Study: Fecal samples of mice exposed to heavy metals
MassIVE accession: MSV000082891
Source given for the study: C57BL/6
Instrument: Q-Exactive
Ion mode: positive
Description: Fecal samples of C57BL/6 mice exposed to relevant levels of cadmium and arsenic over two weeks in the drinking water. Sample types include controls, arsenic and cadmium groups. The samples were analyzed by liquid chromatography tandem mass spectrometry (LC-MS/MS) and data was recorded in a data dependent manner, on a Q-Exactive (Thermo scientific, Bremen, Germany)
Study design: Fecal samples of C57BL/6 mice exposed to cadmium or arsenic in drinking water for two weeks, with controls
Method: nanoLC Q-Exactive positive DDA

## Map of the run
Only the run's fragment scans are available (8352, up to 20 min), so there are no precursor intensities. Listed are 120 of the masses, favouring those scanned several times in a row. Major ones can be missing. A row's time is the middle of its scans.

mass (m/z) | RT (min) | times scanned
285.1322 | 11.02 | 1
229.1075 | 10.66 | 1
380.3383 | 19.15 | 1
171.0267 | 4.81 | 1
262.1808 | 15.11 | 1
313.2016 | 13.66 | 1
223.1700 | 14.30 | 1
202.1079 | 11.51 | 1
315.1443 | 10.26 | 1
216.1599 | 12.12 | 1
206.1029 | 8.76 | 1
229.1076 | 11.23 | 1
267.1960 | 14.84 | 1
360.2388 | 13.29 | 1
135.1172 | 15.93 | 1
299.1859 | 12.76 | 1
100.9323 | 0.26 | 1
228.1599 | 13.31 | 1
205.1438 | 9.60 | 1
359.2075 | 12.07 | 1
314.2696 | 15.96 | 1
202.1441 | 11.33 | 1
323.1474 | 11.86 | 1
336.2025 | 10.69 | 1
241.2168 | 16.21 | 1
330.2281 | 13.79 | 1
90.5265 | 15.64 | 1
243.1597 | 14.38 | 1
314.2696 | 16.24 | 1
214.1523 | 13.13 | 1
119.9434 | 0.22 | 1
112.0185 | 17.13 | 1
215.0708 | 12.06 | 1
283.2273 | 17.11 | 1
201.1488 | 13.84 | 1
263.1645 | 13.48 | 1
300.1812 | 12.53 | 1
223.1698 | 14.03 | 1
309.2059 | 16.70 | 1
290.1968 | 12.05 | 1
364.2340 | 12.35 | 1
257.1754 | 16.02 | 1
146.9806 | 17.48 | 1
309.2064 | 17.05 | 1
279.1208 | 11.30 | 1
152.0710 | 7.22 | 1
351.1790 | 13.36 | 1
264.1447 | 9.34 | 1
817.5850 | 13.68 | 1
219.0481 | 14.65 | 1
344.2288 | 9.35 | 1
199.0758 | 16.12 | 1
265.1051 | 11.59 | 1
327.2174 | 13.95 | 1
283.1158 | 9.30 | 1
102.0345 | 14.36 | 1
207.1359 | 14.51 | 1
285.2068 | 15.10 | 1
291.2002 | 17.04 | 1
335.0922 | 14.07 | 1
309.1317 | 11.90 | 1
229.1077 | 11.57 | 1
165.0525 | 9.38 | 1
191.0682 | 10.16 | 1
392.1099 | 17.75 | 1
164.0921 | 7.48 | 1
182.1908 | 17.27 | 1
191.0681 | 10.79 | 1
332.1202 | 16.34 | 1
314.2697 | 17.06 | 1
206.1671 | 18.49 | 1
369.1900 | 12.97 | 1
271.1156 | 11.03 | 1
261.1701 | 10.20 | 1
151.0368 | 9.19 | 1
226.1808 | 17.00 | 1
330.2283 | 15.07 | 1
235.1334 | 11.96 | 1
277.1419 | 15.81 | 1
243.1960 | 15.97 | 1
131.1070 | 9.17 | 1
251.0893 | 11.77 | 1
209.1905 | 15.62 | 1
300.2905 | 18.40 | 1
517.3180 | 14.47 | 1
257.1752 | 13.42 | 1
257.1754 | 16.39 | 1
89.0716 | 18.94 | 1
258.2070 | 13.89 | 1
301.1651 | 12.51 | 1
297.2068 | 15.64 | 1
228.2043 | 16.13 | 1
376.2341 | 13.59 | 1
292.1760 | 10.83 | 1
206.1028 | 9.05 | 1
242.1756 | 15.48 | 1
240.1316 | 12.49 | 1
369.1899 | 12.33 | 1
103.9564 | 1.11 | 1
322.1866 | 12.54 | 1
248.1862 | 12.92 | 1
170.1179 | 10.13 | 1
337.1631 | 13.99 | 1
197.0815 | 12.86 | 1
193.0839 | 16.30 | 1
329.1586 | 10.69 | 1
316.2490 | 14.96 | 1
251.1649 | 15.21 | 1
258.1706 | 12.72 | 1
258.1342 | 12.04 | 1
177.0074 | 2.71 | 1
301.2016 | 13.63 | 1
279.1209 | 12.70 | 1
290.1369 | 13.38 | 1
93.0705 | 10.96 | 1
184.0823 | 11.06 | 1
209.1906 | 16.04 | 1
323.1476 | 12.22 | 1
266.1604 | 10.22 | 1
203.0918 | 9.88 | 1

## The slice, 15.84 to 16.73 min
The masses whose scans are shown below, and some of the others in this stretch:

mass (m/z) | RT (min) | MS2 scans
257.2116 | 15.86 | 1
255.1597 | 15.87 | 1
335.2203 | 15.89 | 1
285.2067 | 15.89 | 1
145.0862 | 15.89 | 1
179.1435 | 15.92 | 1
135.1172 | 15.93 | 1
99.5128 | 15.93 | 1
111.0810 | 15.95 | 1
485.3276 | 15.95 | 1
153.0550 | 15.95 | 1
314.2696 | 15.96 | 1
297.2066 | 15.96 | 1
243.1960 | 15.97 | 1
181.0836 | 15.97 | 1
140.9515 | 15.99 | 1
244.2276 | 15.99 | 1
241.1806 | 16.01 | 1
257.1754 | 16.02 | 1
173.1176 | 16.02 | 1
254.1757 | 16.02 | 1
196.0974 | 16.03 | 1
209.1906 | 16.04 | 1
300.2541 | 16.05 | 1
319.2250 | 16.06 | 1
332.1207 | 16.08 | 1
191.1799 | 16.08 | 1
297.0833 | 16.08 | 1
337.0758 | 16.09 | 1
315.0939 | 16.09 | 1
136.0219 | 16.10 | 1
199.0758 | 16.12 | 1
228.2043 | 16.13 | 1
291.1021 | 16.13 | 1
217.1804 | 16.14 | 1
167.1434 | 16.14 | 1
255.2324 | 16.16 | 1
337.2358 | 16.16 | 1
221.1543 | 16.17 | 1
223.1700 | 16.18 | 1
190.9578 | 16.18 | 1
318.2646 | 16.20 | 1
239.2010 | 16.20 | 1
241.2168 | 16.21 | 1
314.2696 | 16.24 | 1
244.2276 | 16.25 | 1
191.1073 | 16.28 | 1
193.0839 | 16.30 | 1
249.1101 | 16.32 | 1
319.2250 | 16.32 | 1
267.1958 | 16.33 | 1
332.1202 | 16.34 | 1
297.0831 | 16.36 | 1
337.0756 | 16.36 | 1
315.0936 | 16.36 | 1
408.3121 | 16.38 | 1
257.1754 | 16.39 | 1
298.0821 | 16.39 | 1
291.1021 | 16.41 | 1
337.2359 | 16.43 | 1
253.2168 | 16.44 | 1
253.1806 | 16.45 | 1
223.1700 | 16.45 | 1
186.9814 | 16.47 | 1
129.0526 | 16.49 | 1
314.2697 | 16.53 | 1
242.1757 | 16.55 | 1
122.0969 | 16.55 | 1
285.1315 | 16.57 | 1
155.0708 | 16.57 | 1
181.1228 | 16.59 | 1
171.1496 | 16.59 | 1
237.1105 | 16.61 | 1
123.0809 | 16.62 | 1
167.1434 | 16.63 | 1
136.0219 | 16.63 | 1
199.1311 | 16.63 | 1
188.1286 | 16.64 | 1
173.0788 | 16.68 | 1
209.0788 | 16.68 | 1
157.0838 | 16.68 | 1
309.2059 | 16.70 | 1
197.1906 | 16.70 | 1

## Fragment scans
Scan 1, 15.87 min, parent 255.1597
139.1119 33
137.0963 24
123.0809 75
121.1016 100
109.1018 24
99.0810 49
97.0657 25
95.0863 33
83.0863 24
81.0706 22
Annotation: Ion C14H23O4+, likely [M+H]+ of C14H22O4; structure open. (p = 0.84).
Peak formulas, by exact mass: 81.0706 C6H9+ | 83.0863 C6H11+ | 95.0863 C7H11+ | 97.0657 C6H9O+ | 99.0810 C6H11O+ | 109.1018 C8H13+ | 121.1016 C9H13+ | 137.0963 C9H13O+ | 139.1119 C9H15O+

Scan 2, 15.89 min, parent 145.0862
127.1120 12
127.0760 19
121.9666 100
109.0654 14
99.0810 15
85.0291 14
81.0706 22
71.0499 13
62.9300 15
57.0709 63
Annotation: Ion C7H13O3+, likely [M+H]+ of C7H12O3; structure open. (p = 0.95).
Peak formulas, by exact mass: 57.0709 C4H9+ | 71.0499 C4H7O+ | 81.0706 C6H9+ | 85.0291 C4H5O2+ | 99.0810 C6H11O+ | 109.0654 C7H9O+ | 127.0760 C7H11O2+

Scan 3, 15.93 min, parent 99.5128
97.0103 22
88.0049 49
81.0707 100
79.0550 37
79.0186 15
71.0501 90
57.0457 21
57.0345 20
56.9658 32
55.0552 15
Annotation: No annotation.

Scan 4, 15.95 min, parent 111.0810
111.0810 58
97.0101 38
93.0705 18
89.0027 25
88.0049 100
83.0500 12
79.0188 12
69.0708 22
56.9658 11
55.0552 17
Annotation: Ion formula C7H11O+; adduct and structure open. Some main peaks are unassigned, so the spectrum may be mixed.

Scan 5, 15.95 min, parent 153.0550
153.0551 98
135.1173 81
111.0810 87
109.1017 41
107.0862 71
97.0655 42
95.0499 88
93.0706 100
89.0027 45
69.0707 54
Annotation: Ion formula C8H9O3+; adduct and structure open. (p = 1.00).
Peak formulas, by exact mass: 69.0707 C5H9+ | 95.0499 C6H7O+ | 97.0655 C6H9O+ | 153.0551 precursor

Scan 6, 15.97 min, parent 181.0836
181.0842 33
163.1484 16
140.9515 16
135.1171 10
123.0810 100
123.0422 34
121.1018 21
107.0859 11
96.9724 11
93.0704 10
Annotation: Tentative composition C8H14NaO3+. This spectrum alone may not be enough to confirm it. (p = 0.71).
Peak formulas, by exact mass: 93.0704 C7H9+ | 107.0859 C8H11+ | 123.0422 C5H8NaO2+ | 181.0842 precursor

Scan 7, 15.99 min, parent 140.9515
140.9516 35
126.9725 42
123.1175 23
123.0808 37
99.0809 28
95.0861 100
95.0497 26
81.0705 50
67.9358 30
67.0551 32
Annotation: No confident match or formula.

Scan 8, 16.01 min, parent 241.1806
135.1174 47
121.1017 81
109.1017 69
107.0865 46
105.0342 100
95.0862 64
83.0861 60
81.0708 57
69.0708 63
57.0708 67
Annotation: Ion C14H25O3+, likely [M+H]+ of C14H24O3; structure open. (p = 0.85).
Peak formulas, by exact mass: 57.0708 C4H9+ | 69.0708 C5H9+ | 81.0708 C6H9+ | 83.0861 C6H11+ | 95.0862 C7H11+ | 105.0342 C7H5O+ | 107.0865 C8H11+ | 109.1017 C8H13+ | 121.1017 C9H13+ | 135.1174 C10H15+

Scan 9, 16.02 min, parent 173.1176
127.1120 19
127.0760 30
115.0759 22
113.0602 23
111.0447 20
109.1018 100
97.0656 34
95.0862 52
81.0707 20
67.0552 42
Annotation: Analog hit: FA 9:2 | [M+H]+ | delta +18.0106 | +H2O. Ion formula C9H17O3+. The link is tentative.
Peak formulas, by exact mass: 67.0552 C5H7+ | 81.0707 C6H9+ | 95.0862 C7H11+ | 97.0656 C6H9O+ | 109.1018 C8H13+ | 113.0602 C6H9O2+ | 115.0759 C6H11O2+ | 127.0760 C7H11O2+ | 127.1120 C8H15O+

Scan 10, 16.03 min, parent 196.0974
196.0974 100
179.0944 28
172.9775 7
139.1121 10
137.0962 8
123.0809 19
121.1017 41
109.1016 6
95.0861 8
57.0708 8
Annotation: Ion C10H14NO3+, likely [M+H]+ of C10H13NO3; structure open. (p = 0.82).
Peak formulas, by exact mass: 57.0708 C4H9+ | 95.0861 C7H11+ | 109.1016 C8H13+ | 121.1017 C9H13+ | 137.0962 C9H13O+ | 179.0944 C10H13NO2+• | 196.0974 precursor

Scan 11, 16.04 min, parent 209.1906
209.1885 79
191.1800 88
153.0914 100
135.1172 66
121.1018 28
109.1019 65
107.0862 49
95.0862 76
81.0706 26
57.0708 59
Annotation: Ion formula C14H25O+; adduct and structure open. (p = 1.00).
Peak formulas, by exact mass: 57.0708 C4H9+ | 81.0706 C6H9+ | 95.0862 C7H11+ | 107.0862 C8H11+ | 109.1019 C8H13+ | 121.1018 C9H13+ | 135.1172 C10H15+ | 191.1800 C14H23+

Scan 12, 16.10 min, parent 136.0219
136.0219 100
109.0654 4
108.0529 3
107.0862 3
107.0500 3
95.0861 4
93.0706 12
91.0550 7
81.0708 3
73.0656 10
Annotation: Tentative composition C7H6NS+. This spectrum alone may not be enough to confirm it.

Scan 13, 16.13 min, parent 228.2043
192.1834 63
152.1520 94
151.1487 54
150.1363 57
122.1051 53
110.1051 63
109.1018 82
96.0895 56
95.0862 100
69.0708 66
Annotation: Ion C14H27O2+, likely [M+H]+ of C14H26O2; structure open. What was isolated is the M+1 isotope of that ion. (p = 0.89)

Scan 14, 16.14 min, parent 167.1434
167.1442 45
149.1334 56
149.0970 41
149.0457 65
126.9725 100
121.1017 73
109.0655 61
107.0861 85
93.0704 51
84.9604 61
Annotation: Ion formula C11H19O+; adduct and structure open. (p = 1.00).
Peak formulas, by exact mass: 93.0704 C7H9+ | 107.0861 C8H11+ | 109.0655 C7H9O+ | 121.1017 C9H13+ | 149.1334 C11H17+ | 167.1442 precursor

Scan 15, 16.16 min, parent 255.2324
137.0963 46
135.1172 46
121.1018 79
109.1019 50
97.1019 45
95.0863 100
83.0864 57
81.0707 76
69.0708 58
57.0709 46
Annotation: Ion formula C16H31O2+; adduct and structure open. (p = 1.00).
Peak formulas, by exact mass: 57.0709 C4H9+ | 69.0708 C5H9+ | 81.0707 C6H9+ | 83.0864 C6H11+ | 95.0863 C7H11+ | 97.1019 C7H13+ | 109.1019 C8H13+ | 121.1018 C9H13+ | 135.1172 C10H15+ | 137.0963 C9H13O+

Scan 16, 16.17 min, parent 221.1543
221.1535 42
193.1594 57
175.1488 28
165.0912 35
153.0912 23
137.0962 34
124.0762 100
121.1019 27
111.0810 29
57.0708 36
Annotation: Ion C14H21O2+, likely [M+H]+ of C14H20O2; structure open. (p = 0.76).
Peak formulas, by exact mass: 57.0708 C4H9+ | 111.0810 C7H11O+ | 121.1019 C9H13+ | 137.0962 C9H13O+ | 153.0912 C9H13O2+ | 165.0912 C10H13O2+ | 175.1488 C13H19+ | 193.1594 C13H21O+ | 221.1535 precursor
Chance of each structure for C14H20O2 [M+H]+: 0.28 2,6-Di-tert-butyl-1,4-benzoquinone, CC(C)(C)C1=CC(=O)C=C(C(C)(C)C)C1=O | 0.07 3,5-Di-tert-butyl-o-benzoquinone, CC(C)(C)C1=CC(=O)C(=O)C(C(C)(C)C)=C1 | 0.05 CC(C)(C)C1=CC(=O)C(C(C)(C)C)=CC1=O | 0.60 something else

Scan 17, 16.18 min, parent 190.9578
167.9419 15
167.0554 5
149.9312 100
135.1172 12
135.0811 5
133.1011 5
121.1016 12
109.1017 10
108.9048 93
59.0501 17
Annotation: No confident match or formula.

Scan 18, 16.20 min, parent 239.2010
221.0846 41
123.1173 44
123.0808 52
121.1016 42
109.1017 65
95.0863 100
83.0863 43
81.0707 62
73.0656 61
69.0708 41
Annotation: Ion C15H27O2+, likely [M+H]+ of C15H26O2; structure open. (p = 0.77).
Peak formulas, by exact mass: 69.0708 C5H9+ | 73.0656 C4H9O+ | 81.0707 C6H9+ | 83.0863 C6H11+ | 95.0863 C7H11+ | 109.1017 C8H13+ | 121.1016 C9H13+ | 123.1173 C9H15+

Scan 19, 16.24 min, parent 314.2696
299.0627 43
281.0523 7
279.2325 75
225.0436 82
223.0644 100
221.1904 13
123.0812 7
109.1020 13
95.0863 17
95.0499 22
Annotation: Ion C18H36NO3+, likely [M+NH4]+ of C18H32O3; structure open. Some main peaks are unassigned, so the spectrum may be mixed.

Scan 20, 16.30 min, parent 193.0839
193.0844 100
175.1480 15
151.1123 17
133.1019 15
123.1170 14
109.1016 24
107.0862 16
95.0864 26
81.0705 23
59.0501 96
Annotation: Ion C9H14NaO3+, likely [M+Na]+ of C9H14O3; structure open. This ion alone may not settle the call. (p = 0.88).
Peak formulas, by exact mass: 59.0501 C3H7O+ | 81.0705 C6H9+ | 95.0864 C7H11+ | 107.0862 C8H11+ | 109.1016 C8H13+ | 193.0844 precursor

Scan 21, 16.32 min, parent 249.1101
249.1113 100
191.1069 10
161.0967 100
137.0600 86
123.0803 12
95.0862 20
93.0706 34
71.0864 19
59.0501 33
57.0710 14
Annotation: Tentative composition C12H18NaO4+. (p = 0.64).
Peak formulas, by exact mass: 57.0710 C4H9+ | 59.0501 C3H7O+ | 71.0864 C5H11+ | 93.0706 C7H9+ | 95.0862 C7H11+ | 137.0600 C8H9O2+ | 161.0967 C11H13O+ | 191.1069 C12H15O2+ | 249.1113 precursor

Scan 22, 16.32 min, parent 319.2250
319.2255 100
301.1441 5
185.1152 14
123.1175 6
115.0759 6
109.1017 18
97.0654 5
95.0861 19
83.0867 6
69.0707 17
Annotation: Ion formula C18H32NaO3+; adduct and structure open. This ion alone may not settle the call. (p = 0.97).
Peak formulas, by exact mass: 69.0707 C5H9+ | 83.0867 C6H11+ | 95.0861 C7H11+ | 97.0654 C6H9O+ | 109.1017 C8H13+ | 115.0759 C6H11O2+ | 123.1175 C9H15+ | 185.1152 C8H18NaO3+ | 319.2255 precursor

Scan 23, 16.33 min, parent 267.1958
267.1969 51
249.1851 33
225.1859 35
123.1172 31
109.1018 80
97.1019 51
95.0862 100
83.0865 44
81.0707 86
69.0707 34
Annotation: Ion formula C16H27O3+; adduct and structure open. (p = 0.99).
Peak formulas, by exact mass: 69.0707 C5H9+ | 81.0707 C6H9+ | 83.0865 C6H11+ | 95.0862 C7H11+ | 97.1019 C7H13+ | 109.1018 C8H13+ | 123.1172 C9H15+ | 225.1859 C14H25O2+ | 267.1969 precursor

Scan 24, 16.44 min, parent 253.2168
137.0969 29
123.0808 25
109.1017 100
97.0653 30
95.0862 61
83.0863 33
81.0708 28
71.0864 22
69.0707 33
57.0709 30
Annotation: Ion formula C16H29O2+; adduct and structure open. (p = 1.00).
Peak formulas, by exact mass: 57.0709 C4H9+ | 69.0707 C5H9+ | 71.0864 C5H11+ | 81.0708 C6H9+ | 83.0863 C6H11+ | 95.0862 C7H11+ | 97.0653 C6H9O+ | 109.1017 C8H13+ | 137.0969 C9H13O+

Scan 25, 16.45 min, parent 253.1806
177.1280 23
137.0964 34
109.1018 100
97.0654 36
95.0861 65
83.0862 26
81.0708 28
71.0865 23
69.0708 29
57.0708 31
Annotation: Ion C15H25O3+, likely [M+H]+ of C15H24O3; structure open. (p = 0.70).
Peak formulas, by exact mass: 57.0708 C4H9+ | 69.0708 C5H9+ | 71.0865 C5H11+ | 81.0708 C6H9+ | 83.0862 C6H11+ | 95.0861 C7H11+ | 97.0654 C6H9O+ | 109.1018 C8H13+ | 137.0964 C9H13O+ | 177.1280 C12H17O+

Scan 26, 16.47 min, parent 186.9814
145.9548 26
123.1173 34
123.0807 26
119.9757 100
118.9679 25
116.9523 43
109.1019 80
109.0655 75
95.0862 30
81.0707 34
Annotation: Unknown.

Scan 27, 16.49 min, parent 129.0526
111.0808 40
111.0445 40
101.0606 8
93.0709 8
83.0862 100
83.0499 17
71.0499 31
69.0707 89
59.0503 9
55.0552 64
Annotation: Tentative composition C4H10NaO3+. This ion alone may not settle the call. Some main peaks are unassigned, so the spectrum may be mixed.

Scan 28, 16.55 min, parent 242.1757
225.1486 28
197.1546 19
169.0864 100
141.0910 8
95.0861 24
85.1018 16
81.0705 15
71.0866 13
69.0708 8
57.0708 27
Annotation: Ion formula C13H24NO3+; adduct and structure open. (p = 1.00).
Peak formulas, by exact mass: 57.0708 C4H9+ | 69.0708 C5H9+ | 71.0866 C5H11+ | 81.0705 C6H9+ | 85.1018 C6H13+ | 95.0861 C7H11+ | 141.0910 C8H13O2+ | 169.0864 C9H13O3+ | 197.1546 C12H21O2+

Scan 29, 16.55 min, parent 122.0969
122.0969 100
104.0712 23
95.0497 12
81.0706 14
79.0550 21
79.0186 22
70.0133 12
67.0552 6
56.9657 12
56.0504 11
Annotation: Tentative composition C8H12N+. This spectrum alone may not be enough to confirm it.

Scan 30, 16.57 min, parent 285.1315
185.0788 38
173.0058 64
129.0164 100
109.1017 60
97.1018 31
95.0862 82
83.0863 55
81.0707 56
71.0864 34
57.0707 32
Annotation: Ion C12H22NaO6+, likely [M+Na]+ of C12H22O6; structure open. (p = 0.93).
Peak formulas, by exact mass: 57.0707 C4H9+ | 71.0864 C5H11+ | 81.0707 C6H9+ | 83.0863 C6H11+ | 95.0862 C7H11+ | 97.1018 C7H13+ | 109.1017 C8H13+ | 129.0164 C3H6NaO4+ | 173.0058 C4H6NaO6+ | 185.0788 C7H14NaO4+

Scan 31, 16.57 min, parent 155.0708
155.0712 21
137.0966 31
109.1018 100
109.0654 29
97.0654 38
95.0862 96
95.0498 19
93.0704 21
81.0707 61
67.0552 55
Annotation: Ion formula C8H11O3+; adduct and structure open. (p = 1.00).
Peak formulas, by exact mass: 67.0552 C5H7+ | 81.0707 C6H9+ | 93.0704 C7H9+ | 95.0498 C6H7O+ | 97.0654 C6H9O+ | 109.0654 C7H9O+ | 155.0712 precursor

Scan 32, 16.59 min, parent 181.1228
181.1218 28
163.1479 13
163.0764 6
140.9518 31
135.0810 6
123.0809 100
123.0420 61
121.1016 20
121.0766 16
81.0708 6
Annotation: Ion formula C11H17O2+; adduct and structure open.

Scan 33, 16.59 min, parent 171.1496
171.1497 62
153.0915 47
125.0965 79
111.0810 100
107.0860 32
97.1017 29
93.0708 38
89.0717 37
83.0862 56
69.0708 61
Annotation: Ion formula C9H19N2O+; adduct and structure open. This ion alone may not settle the call. (p = 0.93).
Peak formulas, by exact mass: 69.0708 C5H9+ | 83.0862 C6H11+ | 89.0717 C3H9N2O+ | 93.0708 C7H9+ | 97.1017 C7H13+ | 107.0860 C8H11+ | 111.0810 C7H11O+ | 125.0965 C8H13O+ | 171.1497 precursor

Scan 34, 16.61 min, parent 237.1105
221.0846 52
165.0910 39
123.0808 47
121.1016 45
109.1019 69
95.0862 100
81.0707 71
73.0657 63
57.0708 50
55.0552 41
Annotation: Ion formula C11H18NaO4+; adduct and structure open. This ion alone may not settle the call. (p = 0.98).
Peak formulas, by exact mass: 55.0552 C4H7+ | 57.0708 C4H9+ | 73.0657 C4H9O+ | 81.0707 C6H9+ | 95.0862 C7H11+ | 109.1019 C8H13+ | 121.1016 C9H13+

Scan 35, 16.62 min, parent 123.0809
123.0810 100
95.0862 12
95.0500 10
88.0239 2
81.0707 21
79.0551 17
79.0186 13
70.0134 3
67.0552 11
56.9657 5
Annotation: Ion C8H11O+, likely [M+H]+ of C8H10O; structure open. (p = 0.84).
Peak formulas, by exact mass: 67.0552 C5H7+ | 79.0186 C5H3O+ | 79.0551 C6H7+ | 81.0707 C6H9+ | 95.0500 C6H7O+ | 95.0862 C7H11+

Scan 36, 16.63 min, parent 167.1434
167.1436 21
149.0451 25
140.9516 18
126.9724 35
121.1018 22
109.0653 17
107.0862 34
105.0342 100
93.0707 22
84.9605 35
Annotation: Ion formula C11H19O+; adduct and structure open.

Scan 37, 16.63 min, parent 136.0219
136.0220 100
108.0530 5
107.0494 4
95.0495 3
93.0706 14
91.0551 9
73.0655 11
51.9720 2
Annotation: No confident match or formula.

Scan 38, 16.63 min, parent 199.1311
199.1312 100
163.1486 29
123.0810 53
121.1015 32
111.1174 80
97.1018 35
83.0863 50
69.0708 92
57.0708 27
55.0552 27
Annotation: Candidate ion formulas, none certain: C9H20NaO3+, score 0.19. Fragments with one fitting formula: 57.0708 C4H9+.

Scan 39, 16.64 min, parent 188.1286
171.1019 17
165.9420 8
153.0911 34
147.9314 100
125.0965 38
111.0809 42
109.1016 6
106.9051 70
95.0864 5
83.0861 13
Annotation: Ion C9H18NO3+, likely [M+NH4]+ of C9H14O3; structure open. Some main peaks are unassigned, so the spectrum may be mixed.

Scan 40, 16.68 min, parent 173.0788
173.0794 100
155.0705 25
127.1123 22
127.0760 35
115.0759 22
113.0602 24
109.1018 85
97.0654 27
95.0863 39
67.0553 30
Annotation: Tentative composition C6H14NaO4+. This spectrum alone may not be enough to confirm it.

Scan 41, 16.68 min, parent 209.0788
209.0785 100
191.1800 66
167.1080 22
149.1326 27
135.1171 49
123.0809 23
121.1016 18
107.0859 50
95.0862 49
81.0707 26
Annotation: Tentative composition C9H14NaO4+. This ion alone may not settle the call. (p = 0.89).
Peak formulas, by exact mass: 81.0707 C6H9+ | 95.0862 C7H11+ | 107.0859 C8H11+ | 209.0785 precursor

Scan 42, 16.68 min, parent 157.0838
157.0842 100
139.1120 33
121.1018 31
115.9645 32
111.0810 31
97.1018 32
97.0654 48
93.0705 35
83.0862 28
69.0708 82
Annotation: Tentative composition C6H14NaO3+. This scan alone may not settle the call.

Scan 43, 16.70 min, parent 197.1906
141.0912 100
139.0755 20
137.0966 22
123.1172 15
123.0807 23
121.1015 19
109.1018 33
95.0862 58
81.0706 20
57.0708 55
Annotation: Ion C13H25O+, likely [M+H]+ of C13H24O; structure open.

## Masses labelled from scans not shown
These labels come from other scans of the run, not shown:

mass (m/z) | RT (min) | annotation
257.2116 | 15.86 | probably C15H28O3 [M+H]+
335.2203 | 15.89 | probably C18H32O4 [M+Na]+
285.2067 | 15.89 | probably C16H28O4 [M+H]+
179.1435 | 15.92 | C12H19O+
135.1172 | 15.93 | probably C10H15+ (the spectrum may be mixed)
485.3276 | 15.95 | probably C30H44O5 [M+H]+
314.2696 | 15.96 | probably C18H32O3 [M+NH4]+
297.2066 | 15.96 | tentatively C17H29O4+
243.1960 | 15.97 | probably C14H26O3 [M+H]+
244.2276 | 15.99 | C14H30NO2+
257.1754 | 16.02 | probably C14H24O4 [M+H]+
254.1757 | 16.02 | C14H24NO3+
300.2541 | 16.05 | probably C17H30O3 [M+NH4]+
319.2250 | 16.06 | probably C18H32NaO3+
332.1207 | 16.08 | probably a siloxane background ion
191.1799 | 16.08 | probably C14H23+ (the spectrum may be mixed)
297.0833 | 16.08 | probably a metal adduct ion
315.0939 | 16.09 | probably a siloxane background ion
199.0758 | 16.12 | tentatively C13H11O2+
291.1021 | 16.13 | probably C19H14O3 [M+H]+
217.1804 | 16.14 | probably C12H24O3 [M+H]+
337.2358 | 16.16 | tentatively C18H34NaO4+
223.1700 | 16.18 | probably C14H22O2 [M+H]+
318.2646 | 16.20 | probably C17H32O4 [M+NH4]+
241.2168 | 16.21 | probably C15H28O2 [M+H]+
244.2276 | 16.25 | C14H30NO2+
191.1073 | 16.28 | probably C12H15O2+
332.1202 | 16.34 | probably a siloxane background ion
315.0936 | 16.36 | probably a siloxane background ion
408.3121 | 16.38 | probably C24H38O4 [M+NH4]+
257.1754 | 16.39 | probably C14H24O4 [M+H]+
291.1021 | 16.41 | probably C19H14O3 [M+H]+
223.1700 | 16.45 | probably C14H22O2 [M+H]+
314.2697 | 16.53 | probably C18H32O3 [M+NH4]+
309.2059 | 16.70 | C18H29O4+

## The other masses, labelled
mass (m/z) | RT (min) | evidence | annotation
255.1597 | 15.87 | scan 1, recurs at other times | probably C14H22O4 [M+H]+ (perhaps background, or a peak's tail)
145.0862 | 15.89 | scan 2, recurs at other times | probably C7H12O3 [M+H]+ (perhaps background, or a peak's tail)
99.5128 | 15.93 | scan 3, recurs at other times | unlabelled (perhaps background, or a peak's tail)
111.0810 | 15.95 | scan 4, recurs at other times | probably C7H11O+ (the spectrum may be mixed) (perhaps background, or a peak's tail)
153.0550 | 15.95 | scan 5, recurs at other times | C8H9O3+ (perhaps background, or a peak's tail)
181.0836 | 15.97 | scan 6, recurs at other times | tentatively C8H14NaO3+ (perhaps background, or a peak's tail)
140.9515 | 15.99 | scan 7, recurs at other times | unlabelled (perhaps background, or a peak's tail)
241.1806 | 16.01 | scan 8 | probably C14H24O3 [M+H]+
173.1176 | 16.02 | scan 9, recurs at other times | C9H17O3+ (perhaps background, or a peak's tail)
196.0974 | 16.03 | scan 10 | probably C10H13NO3 [M+H]+
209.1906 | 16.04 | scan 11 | C14H25O+
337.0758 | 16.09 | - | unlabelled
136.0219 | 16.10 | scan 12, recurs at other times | tentatively C7H6NS+ (perhaps background, or a peak's tail)
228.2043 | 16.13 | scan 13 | perhaps an isotope peak of C14H27O2+
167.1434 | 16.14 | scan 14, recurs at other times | C11H19O+ (perhaps background, or a peak's tail)
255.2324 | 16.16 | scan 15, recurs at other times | C16H31O2+ (perhaps background, or a peak's tail)
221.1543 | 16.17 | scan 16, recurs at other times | probably C14H20O2 [M+H]+ (perhaps background, or a peak's tail)
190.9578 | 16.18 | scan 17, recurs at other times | unlabelled (perhaps background, or a peak's tail)
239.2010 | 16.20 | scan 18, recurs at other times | probably C15H26O2 [M+H]+ (perhaps background, or a peak's tail)
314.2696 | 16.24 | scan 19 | probably C18H32O3 [M+NH4]+ (the spectrum may be mixed)
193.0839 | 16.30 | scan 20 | probably C9H14O3 [M+Na]+
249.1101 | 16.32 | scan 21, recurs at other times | tentatively C12H18NaO4+ (perhaps background, or a peak's tail)
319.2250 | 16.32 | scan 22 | probably C18H32NaO3+
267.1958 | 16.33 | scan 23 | C16H27O3+
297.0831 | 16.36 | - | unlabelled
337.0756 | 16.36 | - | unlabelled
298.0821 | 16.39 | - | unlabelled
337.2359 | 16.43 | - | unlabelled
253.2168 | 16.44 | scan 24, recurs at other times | C16H29O2+ (perhaps background, or a peak's tail)
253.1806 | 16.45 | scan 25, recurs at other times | probably C15H24O3 [M+H]+ (perhaps background, or a peak's tail)
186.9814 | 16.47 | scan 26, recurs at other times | unlabelled (perhaps background, or a peak's tail)
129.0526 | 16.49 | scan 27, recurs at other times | tentatively C4H10NaO3+ (the spectrum may be mixed) (perhaps background, or a peak's tail)
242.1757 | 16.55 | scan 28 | C13H24NO3+
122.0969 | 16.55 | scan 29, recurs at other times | tentatively C8H12N+ (perhaps background, or a peak's tail)
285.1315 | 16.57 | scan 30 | probably C12H22O6 [M+Na]+
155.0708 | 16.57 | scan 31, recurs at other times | C8H11O3+ (perhaps background, or a peak's tail)
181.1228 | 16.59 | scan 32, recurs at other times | probably C11H17O2+ (perhaps background, or a peak's tail)
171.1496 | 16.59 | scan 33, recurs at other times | probably C9H19N2O+ (perhaps background, or a peak's tail)
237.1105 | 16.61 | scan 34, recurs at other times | probably C11H18NaO4+ (perhaps background, or a peak's tail)
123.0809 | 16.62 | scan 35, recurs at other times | probably C8H10O [M+H]+ (perhaps background, or a peak's tail)
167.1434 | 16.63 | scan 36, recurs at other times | probably C11H19O+ (perhaps background, or a peak's tail)
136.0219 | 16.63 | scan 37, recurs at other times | unlabelled (perhaps background, or a peak's tail)
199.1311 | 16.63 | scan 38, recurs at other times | unlabelled (perhaps background, or a peak's tail)
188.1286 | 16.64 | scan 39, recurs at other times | probably C9H14O3 [M+NH4]+ (the spectrum may be mixed) (perhaps background, or a peak's tail)
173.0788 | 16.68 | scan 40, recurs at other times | tentatively C6H14NaO4+ (perhaps background, or a peak's tail)
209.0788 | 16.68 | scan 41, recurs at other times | tentatively C9H14NaO4+ (perhaps background, or a peak's tail)
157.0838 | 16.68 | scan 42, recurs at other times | tentatively C6H14NaO3+ (perhaps background, or a peak's tail)
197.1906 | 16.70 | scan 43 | probably C13H24O [M+H]+